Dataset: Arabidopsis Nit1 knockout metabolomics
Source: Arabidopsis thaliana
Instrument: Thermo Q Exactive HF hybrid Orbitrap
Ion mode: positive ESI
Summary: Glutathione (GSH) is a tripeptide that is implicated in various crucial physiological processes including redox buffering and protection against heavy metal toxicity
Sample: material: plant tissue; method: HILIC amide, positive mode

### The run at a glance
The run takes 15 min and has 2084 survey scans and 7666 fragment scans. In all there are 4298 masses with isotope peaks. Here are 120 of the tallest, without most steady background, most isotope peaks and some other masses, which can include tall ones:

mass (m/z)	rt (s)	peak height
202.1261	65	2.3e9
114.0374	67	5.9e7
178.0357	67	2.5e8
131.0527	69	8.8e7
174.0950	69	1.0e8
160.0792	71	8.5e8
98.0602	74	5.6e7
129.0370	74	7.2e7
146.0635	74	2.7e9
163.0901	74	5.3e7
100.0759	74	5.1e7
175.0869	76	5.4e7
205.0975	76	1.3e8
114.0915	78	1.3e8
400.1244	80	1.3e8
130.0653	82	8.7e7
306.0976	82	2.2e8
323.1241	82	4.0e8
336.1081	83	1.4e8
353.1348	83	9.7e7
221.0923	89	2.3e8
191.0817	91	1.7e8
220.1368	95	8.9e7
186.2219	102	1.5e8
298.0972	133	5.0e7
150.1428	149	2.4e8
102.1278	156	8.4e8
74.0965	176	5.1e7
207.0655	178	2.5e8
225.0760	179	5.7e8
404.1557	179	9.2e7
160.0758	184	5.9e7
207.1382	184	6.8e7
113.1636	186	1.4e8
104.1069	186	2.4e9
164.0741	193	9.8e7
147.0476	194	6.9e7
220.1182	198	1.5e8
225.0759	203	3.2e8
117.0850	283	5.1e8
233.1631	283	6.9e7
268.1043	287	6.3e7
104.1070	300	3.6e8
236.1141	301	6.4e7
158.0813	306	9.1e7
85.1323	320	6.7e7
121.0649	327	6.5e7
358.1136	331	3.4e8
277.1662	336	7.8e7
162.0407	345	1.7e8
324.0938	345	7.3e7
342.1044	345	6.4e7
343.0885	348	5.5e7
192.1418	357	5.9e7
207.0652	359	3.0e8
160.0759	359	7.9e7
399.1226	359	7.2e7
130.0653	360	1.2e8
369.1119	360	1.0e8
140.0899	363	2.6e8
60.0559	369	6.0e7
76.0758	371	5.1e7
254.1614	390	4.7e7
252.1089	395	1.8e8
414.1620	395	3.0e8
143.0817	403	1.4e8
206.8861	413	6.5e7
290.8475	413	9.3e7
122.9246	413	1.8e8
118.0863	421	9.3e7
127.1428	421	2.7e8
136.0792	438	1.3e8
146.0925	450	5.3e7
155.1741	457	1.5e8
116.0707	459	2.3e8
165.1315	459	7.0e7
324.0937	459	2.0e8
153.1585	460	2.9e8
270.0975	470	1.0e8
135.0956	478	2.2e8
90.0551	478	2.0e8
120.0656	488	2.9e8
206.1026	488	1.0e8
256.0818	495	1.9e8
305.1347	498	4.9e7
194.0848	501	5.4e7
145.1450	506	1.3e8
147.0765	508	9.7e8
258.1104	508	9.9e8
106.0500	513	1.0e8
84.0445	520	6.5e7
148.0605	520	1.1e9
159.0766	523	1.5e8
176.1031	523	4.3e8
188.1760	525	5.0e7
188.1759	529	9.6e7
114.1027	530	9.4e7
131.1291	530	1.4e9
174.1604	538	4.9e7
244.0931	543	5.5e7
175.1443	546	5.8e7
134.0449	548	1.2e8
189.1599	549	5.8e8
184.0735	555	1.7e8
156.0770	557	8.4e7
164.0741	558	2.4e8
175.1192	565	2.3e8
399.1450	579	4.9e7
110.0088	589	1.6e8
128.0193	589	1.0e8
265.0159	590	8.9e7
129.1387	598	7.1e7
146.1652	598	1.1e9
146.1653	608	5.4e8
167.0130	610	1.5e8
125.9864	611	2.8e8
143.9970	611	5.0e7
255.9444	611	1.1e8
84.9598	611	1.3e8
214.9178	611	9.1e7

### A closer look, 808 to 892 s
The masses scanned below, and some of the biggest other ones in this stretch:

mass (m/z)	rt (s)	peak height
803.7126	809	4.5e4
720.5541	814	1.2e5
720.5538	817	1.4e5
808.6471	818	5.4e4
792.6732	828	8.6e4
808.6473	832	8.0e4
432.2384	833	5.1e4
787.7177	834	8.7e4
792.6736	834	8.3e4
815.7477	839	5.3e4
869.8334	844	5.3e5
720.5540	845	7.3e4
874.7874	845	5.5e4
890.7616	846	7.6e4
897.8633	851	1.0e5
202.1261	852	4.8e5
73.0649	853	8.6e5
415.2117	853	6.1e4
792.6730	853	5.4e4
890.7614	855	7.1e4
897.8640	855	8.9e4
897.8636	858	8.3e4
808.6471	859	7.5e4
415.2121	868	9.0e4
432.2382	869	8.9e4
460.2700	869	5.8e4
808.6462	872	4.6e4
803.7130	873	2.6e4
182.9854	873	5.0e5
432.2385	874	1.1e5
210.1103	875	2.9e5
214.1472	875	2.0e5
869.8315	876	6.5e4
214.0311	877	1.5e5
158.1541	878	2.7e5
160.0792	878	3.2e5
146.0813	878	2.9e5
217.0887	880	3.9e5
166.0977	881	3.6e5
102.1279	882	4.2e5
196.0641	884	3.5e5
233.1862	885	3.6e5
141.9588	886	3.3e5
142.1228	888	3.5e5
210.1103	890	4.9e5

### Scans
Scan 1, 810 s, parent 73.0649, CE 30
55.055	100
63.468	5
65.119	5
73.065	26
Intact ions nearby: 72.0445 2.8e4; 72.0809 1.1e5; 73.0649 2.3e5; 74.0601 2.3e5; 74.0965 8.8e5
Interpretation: Composition C4H9O+; not identified further. This scan alone may not settle the call.
Ranked candidates for C4H8O [M+H]+: 2-methylpropanal, CC(C)C=O (0.13); Butanone, CCC(C)=O (0.07); Butanal, CCCC=O (0.03); something else (0.77)
Assigned peaks: 73.065 C4H9O+ (precursor); 55.055 C4H7+ loss of H2O

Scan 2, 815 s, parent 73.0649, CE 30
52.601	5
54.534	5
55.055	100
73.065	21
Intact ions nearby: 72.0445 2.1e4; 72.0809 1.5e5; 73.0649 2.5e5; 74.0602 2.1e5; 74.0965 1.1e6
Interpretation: Composition C4H9O+; not identified further. This scan alone may not settle the call.
Ranked candidates for C4H8O [M+H]+: 2-methylpropanal, CC(C)C=O (0.13); Butanone, CCC(C)=O (0.08); Butanal, CCCC=O (0.04); something else (0.75)
Assigned peaks: 73.065 C4H9O+ (precursor); 55.055 C4H7+ loss of H2O

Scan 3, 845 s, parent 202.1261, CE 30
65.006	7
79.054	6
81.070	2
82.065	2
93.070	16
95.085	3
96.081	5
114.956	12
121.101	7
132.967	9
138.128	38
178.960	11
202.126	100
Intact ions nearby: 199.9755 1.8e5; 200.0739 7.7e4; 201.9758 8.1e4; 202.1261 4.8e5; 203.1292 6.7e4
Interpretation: Likely 9-methanesulfinylnonanenitrile, C[S+]([O-])CCCCCCCCC#N (C10H19NOS, [M+H]+). Likely class: Sulfoxides.
Ranked candidates for C10H19NOS [M+H]+: 9-methanesulfinylnonanenitrile, C[S+]([O-])CCCCCCCCC#N (0.78); something else (0.22)
Assigned peaks: 202.126 C10H20NOS+ (precursor); 138.128 C9H16N+ (*CCCCCCCCC#N); 121.101 C9H13+; 96.081 C6H10N+ (*CCCCCC#N); 95.085 C7H11+; 93.070 C7H9+; 82.065 C5H8N+ (*CCCCC#N); 81.070 C6H9+; 79.054 C6H7+; 65.006 CH5OS+

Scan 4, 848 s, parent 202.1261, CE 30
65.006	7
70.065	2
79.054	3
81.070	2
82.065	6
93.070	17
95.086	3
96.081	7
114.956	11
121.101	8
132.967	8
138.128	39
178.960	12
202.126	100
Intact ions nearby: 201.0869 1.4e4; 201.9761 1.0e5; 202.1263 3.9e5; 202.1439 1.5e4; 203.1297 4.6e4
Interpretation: Likely 9-methanesulfinylnonanenitrile, C[S+]([O-])CCCCCCCCC#N (C10H19NOS, [M+H]+). Likely class: Sulfoxides.
Ranked candidates for C10H19NOS [M+H]+: 9-methanesulfinylnonanenitrile, C[S+]([O-])CCCCCCCCC#N (0.78); something else (0.22)
Assigned peaks: 202.126 C10H20NOS+ (precursor); 138.128 C9H16N+ (*CCCCCCCCC#N); 121.101 C9H13+; 96.081 C6H10N+ (*CCCCCC#N); 95.086 C7H11+; 93.070 C7H9+; 82.065 C5H8N+ (*CCCCC#N); 81.070 C6H9+; 79.054 C6H7+; 70.065 C4H8N+ (*CCCC#N); 65.006 CH5OS+

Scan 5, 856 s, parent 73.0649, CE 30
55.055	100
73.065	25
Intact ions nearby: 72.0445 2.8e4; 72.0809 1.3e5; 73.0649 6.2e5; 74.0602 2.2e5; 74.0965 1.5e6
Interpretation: Tentative composition C4H9O+.
Ranked candidates for C4H8O [M+H]+: 2-methylpropanal, CC(C)C=O (0.14); Butanone, CCC(C)=O (0.08); Butanal, CCCC=O (0.04); something else (0.74)
Assigned peaks: 73.065 C4H9O+ (precursor); 55.055 C4H7+ loss of H2O

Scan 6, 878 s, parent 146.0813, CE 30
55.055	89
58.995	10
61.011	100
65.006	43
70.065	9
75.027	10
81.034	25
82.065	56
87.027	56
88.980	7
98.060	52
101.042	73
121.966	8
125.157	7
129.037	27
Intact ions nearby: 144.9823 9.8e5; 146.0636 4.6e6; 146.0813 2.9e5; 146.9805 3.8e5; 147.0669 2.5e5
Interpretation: Composition C6H12NO3+; not identified further. The spectrum may be mixed.

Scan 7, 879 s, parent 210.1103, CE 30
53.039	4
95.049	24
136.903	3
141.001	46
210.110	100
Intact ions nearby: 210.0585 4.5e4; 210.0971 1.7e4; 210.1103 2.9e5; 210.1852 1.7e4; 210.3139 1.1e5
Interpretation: Composition C9H17NNaO3+; not identified further. Another ion of the same compound would help confirm this.

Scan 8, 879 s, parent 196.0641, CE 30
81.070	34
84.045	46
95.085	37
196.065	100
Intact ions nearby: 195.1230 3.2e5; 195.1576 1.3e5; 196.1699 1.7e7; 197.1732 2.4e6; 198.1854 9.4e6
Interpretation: Likely MES, O=S(=O)(O)CCN1CCOCC1 (C6H13NO4S, [M+H]+). This scan alone may not settle the call. The spectrum may be mixed.
Ranked candidates for C6H13NO4S [M+H]+: MES, O=S(=O)(O)CCN1CCOCC1 (0.88); something else (0.12)
Assigned peaks: 196.065 C6H14NO4S+ (precursor); 84.045 C4H6NO+; 81.070 C6H9+

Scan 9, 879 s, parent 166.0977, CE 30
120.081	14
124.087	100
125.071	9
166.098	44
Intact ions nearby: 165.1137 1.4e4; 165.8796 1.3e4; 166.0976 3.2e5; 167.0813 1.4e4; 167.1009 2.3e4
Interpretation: Ion C8H12N3O+, likely [M+H]+ of C8H11N3O; structure open.
Assigned peaks: 166.098 C8H12N3O+ (precursor); 125.071 C6H9N2O+ loss of C2H3N; 124.087 C6H10N3+ loss of C2H2O

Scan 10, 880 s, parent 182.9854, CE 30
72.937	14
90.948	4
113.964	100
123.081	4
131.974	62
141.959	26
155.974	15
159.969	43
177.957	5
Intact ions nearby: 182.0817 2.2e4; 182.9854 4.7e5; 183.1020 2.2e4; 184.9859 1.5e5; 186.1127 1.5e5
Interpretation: Reads as inorganic or metal-containing ion.

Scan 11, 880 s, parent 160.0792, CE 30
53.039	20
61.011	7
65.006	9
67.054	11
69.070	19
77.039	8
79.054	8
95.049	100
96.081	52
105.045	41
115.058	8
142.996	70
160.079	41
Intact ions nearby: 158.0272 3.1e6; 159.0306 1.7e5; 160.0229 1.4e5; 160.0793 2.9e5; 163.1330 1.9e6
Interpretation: Tentatively 6-methylsulfinylhexanenitrile, C[S+]([O-])CCCCCC#N (C7H13NOS, [M+H]+).
Ranked candidates for C7H13NOS [M+H]+: 6-methylsulfinylhexanenitrile, C[S+]([O-])CCCCCC#N (0.52); 6-(methylthio)hexanenitrile oxide, CSCCCCCC#[N+][O-] (0.07); something else (0.41)
Assigned peaks: 160.079 C7H14NOS+ (precursor); 115.058 C6H11S+ loss of CH3NO; 96.081 C6H10N+ loss of CH4OS; 95.049 C6H7O+; 79.054 C6H7+; 77.039 C6H5+; 69.070 C5H9+ loss of C2H5NOS; 67.054 C5H7+ loss of C2H7NOS; 65.006 CH5OS+ loss of C6H9N; 61.011 C2H5S+ loss of C5H9NO; 53.039 C4H5+

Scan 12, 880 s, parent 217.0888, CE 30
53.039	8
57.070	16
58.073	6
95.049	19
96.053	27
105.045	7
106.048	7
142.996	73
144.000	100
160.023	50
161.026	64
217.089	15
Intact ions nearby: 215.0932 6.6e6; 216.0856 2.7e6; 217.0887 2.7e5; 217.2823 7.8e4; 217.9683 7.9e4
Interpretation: Reads as magnesium adduct ion (MgC4H16N3O4Na+).

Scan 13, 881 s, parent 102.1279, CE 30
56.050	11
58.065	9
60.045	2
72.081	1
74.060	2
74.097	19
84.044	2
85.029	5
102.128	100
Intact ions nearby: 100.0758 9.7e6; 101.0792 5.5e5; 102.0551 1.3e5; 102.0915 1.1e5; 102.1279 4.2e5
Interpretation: Tentatively Triethylamine, CCN(CC)CC (C6H15N, [M+H]+). Likely class: Organonitrogen compounds.
Ranked candidates for C6H15N [M+H]+: Triethylamine, CCN(CC)CC (0.69); hexylamine, CCCCCCN (0.05); something else (0.26)
Assigned peaks: 102.128 C6H16N+ (precursor); 74.097 C4H12N+ loss of C2H4; 72.081 C4H10N+ loss of C2H6; 58.065 C3H8N+ loss of C3H8

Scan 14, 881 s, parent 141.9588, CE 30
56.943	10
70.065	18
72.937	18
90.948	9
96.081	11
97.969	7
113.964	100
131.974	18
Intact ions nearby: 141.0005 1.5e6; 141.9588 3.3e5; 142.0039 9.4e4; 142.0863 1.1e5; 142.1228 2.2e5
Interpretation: Reads as inorganic or metal-containing ion. The spectrum may be mixed.

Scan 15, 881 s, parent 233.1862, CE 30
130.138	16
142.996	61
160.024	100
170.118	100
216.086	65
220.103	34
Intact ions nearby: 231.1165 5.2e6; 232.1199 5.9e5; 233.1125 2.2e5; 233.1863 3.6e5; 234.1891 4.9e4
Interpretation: Tentative composition C11H25N2O3+. Some main peaks are unassigned, so the spectrum may be mixed.

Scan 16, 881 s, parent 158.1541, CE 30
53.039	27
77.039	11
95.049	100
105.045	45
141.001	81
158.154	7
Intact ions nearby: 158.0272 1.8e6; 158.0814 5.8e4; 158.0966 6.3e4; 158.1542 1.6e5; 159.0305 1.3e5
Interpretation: Tentative composition C9H20NO+. The call may need more than this one scan. Some main peaks are unassigned, so the spectrum may be mixed. The spectrum may be mixed.

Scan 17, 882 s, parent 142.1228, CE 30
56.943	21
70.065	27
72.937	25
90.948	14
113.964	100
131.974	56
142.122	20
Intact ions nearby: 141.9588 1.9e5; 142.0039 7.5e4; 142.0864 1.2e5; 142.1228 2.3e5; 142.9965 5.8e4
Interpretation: Composition C8H16NO+; not identified further. May be an in-source fragment. Some main peaks are unassigned, so the spectrum may be mixed. The spectrum may be mixed.

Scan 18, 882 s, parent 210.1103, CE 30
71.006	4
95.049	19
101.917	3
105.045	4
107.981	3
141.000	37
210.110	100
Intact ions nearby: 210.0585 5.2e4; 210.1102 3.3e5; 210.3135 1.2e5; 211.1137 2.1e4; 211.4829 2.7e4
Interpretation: Composition C9H17NNaO3+; not identified further. Another ion of the same compound would help confirm this.

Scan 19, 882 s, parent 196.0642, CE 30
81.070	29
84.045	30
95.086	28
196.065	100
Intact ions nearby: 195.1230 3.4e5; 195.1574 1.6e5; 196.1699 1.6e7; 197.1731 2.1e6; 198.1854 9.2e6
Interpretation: Ion C6H14NO4S+, likely [M+H]+ of C6H13NO4S; structure open. This scan alone may not settle the call. The spectrum may be mixed.
Ranked candidates for C6H13NO4S [M+H]+: MES, O=S(=O)(O)CCN1CCOCC1 (0.10); something else (0.90)
Assigned peaks: 196.065 C6H14NO4S+ (precursor); 84.045 C4H6NO+; 81.070 C6H9+

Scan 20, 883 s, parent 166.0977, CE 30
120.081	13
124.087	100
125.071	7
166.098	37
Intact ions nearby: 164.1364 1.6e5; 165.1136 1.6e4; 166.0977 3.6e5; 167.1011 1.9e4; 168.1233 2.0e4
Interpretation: Ion C8H12N3O+, likely [M+H]+ of C8H11N3O; structure open.
Assigned peaks: 166.098 C8H12N3O+ (precursor); 125.071 C6H9N2O+ loss of C2H3N; 124.087 C6H10N3+ loss of C2H2O

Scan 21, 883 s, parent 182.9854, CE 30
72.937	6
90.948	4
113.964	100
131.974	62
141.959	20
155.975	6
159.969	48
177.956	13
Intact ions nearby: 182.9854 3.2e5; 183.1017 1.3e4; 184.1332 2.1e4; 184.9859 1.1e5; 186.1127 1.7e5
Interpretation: Reads as inorganic or metal-containing ion.

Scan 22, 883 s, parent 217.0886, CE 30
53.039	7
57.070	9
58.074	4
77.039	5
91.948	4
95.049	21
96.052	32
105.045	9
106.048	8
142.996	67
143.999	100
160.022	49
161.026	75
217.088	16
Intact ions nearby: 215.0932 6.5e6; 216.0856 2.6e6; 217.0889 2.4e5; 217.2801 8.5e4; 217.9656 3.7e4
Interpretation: Reads as magnesium adduct ion (MgC4H16N3O4Na+).

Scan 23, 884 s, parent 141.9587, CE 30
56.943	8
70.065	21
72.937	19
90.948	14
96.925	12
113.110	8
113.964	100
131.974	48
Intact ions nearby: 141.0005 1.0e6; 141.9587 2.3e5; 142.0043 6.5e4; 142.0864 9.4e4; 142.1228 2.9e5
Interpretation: Reads as inorganic or metal-containing ion. The spectrum may be mixed.

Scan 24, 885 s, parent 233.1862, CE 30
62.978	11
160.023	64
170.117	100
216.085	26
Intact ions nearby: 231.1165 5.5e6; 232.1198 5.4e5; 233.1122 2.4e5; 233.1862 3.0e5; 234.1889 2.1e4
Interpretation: Composition C11H25N2O3+; not identified further. This scan alone may not settle the call. Some main peaks are unassigned, so the spectrum may be mixed.

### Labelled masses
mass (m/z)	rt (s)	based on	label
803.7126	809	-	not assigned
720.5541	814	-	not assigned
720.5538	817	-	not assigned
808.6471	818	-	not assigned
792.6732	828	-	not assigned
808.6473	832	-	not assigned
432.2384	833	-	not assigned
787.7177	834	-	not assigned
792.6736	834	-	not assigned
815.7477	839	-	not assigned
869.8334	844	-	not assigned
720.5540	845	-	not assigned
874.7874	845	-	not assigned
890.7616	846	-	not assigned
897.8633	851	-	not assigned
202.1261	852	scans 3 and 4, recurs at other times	likely 9-methanesulfinylnonanenitrile, C10H19NOS [M+H]+ (perhaps background, or a peak's tail)
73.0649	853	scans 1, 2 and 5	probably C4H9O+
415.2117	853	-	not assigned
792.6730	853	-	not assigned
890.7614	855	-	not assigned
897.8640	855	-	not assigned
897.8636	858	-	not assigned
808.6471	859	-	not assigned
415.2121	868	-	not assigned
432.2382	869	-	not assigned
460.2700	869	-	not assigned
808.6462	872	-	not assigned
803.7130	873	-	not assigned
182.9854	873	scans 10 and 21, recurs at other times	probably an inorganic or metal-containing ion (perhaps background, or a peak's tail)
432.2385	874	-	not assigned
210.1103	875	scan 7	probably C9H17NNaO3+
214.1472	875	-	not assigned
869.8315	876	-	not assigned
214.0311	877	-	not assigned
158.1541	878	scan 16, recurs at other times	tentatively C9H20NO+ (the spectrum may be mixed) (perhaps background, or a peak's tail)
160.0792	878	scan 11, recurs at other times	tentatively 6-methylsulfinylhexanenitrile, C7H13NOS [M+H]+ (perhaps background, or a peak's tail)
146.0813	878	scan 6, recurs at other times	probably C6H12NO3+ (the spectrum may be mixed) (perhaps background, or a peak's tail)
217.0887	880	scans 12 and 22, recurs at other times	probably a magnesium adduct ion (perhaps background, or a peak's tail)
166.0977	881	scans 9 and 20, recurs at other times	probably C8H11N3O [M+H]+ (perhaps background, or a peak's tail)
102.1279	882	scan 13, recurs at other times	tentatively Triethylamine, C6H15N [M+H]+, usually a lab contaminant (perhaps background, or a peak's tail)
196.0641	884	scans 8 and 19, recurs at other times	likely MES, C6H13NO4S [M+H]+ (the spectrum may be mixed), usually a lab contaminant (perhaps background, or a peak's tail)
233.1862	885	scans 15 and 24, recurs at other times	tentatively C11H25N2O3+ (the spectrum may be mixed) (perhaps background, or a peak's tail)
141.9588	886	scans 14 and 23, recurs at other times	probably an inorganic or metal-containing ion (perhaps background, or a peak's tail)
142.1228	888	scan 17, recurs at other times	probably C8H16NO+ (the spectrum may be mixed) (perhaps background, or a peak's tail)
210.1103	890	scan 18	probably C9H17NNaO3+